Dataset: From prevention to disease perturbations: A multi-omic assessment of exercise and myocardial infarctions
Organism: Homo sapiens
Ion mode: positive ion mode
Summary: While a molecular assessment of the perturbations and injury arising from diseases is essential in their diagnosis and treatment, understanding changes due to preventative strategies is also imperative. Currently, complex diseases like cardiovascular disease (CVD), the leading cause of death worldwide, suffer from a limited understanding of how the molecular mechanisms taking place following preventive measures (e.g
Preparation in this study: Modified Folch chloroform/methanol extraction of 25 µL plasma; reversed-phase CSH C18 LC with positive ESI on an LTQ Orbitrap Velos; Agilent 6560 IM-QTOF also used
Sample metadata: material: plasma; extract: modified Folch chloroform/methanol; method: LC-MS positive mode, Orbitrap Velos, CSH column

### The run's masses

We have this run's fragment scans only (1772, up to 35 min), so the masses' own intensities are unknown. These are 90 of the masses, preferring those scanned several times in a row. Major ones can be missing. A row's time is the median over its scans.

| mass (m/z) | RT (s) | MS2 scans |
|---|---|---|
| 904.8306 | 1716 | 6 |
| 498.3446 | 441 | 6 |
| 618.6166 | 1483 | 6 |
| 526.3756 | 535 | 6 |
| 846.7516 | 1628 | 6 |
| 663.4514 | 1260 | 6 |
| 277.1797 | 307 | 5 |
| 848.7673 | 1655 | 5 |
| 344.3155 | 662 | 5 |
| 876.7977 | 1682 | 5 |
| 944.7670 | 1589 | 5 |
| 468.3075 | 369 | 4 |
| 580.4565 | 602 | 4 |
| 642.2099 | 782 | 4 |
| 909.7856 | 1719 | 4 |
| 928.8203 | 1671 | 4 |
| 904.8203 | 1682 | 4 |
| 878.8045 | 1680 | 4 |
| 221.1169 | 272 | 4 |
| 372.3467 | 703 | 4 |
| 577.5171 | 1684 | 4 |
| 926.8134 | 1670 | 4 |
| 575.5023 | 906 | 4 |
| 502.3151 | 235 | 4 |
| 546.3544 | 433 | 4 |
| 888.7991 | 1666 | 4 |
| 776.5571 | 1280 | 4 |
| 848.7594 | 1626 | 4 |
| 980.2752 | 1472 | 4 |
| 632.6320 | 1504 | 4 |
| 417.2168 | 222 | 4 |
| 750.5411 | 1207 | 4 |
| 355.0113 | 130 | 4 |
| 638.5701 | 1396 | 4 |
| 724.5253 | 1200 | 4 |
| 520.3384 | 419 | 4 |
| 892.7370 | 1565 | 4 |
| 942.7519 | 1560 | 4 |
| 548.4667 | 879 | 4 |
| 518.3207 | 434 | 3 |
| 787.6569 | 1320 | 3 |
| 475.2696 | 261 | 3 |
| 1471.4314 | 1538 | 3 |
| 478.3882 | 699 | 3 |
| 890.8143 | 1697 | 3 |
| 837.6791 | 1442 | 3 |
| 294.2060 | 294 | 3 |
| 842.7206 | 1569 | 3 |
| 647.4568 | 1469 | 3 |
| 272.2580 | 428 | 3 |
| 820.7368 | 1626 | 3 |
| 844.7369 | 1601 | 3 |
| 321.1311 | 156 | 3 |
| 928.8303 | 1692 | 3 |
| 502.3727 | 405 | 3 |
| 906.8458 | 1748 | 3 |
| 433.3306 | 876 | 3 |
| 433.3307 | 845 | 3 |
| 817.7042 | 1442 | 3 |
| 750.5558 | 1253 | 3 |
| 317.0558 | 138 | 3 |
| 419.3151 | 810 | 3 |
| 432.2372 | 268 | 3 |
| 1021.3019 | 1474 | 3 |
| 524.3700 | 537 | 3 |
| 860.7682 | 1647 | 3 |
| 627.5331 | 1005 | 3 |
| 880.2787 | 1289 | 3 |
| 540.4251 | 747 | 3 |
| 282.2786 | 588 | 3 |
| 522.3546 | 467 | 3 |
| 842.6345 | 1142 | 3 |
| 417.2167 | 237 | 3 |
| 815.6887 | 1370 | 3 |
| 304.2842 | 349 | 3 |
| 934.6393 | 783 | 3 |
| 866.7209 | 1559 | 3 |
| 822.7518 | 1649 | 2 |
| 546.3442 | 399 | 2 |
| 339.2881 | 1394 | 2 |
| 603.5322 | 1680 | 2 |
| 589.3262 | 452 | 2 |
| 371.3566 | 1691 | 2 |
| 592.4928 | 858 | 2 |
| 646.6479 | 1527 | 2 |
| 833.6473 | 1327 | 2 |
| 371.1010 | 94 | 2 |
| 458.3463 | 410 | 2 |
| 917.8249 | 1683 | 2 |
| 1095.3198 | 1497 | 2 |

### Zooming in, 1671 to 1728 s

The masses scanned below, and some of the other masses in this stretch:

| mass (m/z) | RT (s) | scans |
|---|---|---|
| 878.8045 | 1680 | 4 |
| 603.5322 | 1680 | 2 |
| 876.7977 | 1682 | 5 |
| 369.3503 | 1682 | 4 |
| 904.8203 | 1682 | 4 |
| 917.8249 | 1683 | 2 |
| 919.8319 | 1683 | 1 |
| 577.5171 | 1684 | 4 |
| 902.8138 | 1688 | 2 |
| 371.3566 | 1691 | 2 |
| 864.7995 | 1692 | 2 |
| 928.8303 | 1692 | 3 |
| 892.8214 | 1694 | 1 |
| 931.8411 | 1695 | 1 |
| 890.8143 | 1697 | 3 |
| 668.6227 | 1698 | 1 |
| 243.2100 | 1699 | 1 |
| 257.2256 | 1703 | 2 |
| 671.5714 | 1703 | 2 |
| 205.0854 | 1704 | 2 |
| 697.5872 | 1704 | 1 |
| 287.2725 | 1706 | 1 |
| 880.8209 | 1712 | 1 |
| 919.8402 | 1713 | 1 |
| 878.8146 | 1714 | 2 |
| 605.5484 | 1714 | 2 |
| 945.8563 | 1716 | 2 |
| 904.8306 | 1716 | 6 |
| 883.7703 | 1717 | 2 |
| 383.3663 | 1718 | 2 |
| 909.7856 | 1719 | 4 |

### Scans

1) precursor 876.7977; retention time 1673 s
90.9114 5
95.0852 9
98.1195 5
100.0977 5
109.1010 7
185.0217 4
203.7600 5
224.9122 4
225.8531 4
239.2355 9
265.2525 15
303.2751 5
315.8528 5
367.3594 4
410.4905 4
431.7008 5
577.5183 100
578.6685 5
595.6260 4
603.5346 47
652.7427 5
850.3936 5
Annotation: [M+NH4]+ of TG 52:2, C55H102O6 (rule-based lipid annotation).
Peaks: m/z 95.0852 C7H11+; m/z 109.1010 C8H13+; m/z 265.2525 C18H33O+; m/z 577.5183 C37H69O4+; m/z 603.5346 C39H71O4+

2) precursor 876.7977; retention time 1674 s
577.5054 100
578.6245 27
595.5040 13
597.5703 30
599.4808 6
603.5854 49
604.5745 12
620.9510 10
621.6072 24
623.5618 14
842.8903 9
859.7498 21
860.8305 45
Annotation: Best ion formula, uncertain: C55H106NO6+. Confidence 0.80.
Peaks: m/z 577.5054 C36H67NO4+•; m/z 578.6245 C39H80NO+; m/z 623.5618 C39H75O5+

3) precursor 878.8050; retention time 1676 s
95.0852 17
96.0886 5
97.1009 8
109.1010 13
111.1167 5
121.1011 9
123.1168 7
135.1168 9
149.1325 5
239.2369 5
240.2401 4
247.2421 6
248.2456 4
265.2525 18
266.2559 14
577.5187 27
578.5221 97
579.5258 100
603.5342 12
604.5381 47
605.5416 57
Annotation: Ion formula C55H106NO6+; adduct and structure open. The selected precursor is its M+2 isotope peak.

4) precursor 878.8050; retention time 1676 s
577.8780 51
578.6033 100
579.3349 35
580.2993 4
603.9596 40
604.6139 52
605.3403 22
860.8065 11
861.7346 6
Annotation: Best ion formula, uncertain: C55H106NO6+. The selected precursor is its M+2 isotope peak.

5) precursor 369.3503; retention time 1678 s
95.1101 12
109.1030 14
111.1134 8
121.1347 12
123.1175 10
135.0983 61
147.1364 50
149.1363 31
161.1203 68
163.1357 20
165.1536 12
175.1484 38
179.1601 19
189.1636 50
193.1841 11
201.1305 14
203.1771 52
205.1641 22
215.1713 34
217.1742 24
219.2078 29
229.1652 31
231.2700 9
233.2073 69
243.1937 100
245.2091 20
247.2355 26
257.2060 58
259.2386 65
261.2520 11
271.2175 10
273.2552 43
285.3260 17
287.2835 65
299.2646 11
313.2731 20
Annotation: Best ion formula, uncertain: C27H45+. A better scan would help confirm this. Some main peaks are unassigned, so the spectrum may be mixed.

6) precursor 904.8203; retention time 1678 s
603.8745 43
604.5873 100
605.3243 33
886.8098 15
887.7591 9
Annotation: Best ion formula, uncertain: C57H108NO6+. The selected precursor is its M+2 isotope peak.

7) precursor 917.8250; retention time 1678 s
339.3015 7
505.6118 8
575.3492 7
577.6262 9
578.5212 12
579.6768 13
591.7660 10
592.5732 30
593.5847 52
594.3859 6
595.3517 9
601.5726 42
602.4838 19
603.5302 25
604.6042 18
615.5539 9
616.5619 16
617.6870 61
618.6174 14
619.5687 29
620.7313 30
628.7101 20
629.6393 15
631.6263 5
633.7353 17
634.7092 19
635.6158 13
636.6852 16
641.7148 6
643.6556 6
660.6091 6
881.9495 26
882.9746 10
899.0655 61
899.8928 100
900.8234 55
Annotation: Best ion formula, uncertain: C57H109N2O6+. A better scan would help confirm this.

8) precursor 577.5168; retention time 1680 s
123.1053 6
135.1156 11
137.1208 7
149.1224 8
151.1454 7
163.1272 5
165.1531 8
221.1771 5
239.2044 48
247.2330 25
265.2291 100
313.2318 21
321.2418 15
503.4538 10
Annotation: Ion formula C37H69O4+; adduct and structure open. A better scan would help confirm this. Some main peaks are unassigned, so the spectrum may be mixed.

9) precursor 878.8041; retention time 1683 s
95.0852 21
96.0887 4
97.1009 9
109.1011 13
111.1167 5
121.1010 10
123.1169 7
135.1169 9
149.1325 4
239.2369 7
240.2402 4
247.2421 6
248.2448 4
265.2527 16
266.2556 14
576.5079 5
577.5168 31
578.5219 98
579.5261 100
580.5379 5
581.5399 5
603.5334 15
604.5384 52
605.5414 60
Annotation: Best ion formula, uncertain: C55H106NO6+. The selected precursor is its M+2 isotope peak.

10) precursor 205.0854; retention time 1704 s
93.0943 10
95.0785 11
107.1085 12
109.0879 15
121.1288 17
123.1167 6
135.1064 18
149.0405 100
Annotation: Best ion formula, uncertain: C12H13O3+. A better scan would help confirm this. Some main peaks are unassigned, so the spectrum may be mixed.

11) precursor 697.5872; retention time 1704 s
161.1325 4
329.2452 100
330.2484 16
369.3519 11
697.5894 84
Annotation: Ion C47H78NaO2+, likely [M+Na]+ of C47H78O2; structure open. Confidence 0.95. Likely class: Steroids and steroid derivatives.
Peaks: m/z 161.1325 C12H17+; m/z 329.2452 C20H34NaO2+; m/z 369.3519 C27H45+; m/z 697.5894 precursor

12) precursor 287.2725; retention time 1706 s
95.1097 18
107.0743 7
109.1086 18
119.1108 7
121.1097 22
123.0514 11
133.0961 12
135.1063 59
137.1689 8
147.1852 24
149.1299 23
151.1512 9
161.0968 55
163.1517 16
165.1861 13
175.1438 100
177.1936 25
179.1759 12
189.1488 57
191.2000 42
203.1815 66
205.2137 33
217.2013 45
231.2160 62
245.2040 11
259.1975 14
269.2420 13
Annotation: Ion formula C21H35+; adduct and structure open. A better scan would help confirm this. Some main peaks are unassigned, so the spectrum may be mixed.

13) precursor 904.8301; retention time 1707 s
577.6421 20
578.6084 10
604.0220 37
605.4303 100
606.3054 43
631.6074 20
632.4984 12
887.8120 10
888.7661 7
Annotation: Best ion formula, uncertain: C57H110NO6+. Some main peaks are unassigned, so the spectrum may be mixed.

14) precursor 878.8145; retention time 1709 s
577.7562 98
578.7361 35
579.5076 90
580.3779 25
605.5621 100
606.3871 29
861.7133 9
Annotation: Best ion formula, uncertain: C55H108NO6+. A better scan would help confirm this.

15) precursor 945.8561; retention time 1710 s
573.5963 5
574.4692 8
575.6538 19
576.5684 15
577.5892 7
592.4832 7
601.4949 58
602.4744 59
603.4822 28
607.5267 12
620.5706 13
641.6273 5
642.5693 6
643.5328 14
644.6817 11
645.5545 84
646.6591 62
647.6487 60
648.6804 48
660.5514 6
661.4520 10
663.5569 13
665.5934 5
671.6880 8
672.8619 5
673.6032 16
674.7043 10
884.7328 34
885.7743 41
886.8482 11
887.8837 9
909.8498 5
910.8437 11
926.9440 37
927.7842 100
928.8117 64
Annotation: Best ion formula, uncertain: C59H113N2O6+. This ion alone may not settle the call.

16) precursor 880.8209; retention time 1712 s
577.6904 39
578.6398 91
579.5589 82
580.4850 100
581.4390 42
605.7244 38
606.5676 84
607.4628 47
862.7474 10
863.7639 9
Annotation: Best ion formula, uncertain: C55H108NO6+. The selected precursor is its M+2 isotope peak.

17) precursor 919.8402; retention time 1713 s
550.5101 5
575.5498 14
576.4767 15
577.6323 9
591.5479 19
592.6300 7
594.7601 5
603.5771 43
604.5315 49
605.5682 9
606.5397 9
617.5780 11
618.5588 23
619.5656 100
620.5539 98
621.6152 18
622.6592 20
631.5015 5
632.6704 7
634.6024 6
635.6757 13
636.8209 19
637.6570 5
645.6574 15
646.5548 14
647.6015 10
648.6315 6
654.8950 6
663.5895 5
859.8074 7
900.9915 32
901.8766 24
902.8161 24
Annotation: Best ion formula, uncertain: C57H111N2O6+. A better scan would help confirm this. Confidence 0.78.
Peaks: m/z 575.5498 C37H71N2O2+; m/z 576.4767 C36H64O5+•; m/z 604.5315 C38H70NO4+; m/z 618.5588 C40H74O4+•; m/z 619.5656 C40H75O4+; m/z 621.6152 C41H81O3+; m/z 632.6704 C43H86NO+; m/z 637.6570 C41H85N2O2+; m/z 646.5548 C41H74O5+•; m/z 663.5895 C42H79O5+; m/z 859.8074 C56H107O5+ loss of CH4N2O; m/z 902.8161 C57H108NO6+ loss of NH3

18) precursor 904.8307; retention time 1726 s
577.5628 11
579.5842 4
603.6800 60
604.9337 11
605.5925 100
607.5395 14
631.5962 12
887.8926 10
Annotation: Best ion formula, uncertain: C57H110NO6+.

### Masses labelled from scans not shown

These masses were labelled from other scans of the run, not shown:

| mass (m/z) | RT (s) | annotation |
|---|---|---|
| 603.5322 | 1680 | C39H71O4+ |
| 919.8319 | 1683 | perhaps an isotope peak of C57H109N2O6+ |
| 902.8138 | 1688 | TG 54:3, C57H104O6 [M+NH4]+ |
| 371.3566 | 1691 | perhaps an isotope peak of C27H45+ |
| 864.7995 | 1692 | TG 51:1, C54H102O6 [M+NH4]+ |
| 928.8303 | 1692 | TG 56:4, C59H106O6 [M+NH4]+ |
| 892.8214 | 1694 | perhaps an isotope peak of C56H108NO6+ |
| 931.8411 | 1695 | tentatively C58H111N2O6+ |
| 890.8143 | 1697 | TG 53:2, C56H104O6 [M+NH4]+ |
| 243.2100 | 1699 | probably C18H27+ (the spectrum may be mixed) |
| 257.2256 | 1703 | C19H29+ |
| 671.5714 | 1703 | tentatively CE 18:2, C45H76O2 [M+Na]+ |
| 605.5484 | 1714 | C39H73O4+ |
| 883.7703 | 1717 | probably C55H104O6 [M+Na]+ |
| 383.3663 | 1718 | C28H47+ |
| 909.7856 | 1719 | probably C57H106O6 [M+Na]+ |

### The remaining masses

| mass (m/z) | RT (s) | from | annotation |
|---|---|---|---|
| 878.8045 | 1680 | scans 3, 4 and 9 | perhaps an isotope peak of C55H106NO6+ |
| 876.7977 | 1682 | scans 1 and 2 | TG 52:2, C55H102O6 [M+NH4]+ |
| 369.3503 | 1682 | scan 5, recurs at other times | tentatively C27H45+ (the spectrum may be mixed) (perhaps background, or a peak's tail) |
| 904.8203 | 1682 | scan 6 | perhaps an isotope peak of C57H108NO6+ |
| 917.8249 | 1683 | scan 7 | tentatively C57H109N2O6+ |
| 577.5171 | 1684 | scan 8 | probably C37H69O4+ (the spectrum may be mixed) |
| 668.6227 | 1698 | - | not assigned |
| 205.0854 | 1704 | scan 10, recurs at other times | tentatively C12H13O3+ (the spectrum may be mixed) (perhaps background, or a peak's tail) |
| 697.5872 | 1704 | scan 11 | probably C47H78O2 [M+Na]+ |
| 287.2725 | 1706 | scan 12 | probably C21H35+ (the spectrum may be mixed) |
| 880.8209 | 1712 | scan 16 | perhaps an isotope peak of C55H108NO6+ |
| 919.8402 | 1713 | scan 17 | tentatively C57H111N2O6+ |
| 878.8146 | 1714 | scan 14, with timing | probably [M+NH4]+ of the molecule that gives 883.7703 (C55H104O6) |
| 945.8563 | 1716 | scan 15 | tentatively C59H113N2O6+ |
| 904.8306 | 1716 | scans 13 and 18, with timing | probably [M+NH4]+ of the molecule that gives 909.7856 (C57H106O6) |

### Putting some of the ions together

- At 1717 s, 2 masses probably come from one molecule, C55H104O6: 883.7703 [M+Na]+ and 878.8146 [M+NH4]+.
- At 1719 s, 2 masses probably come from one molecule, C57H106O6: 909.7856 [M+Na]+ and 904.8306 [M+NH4]+.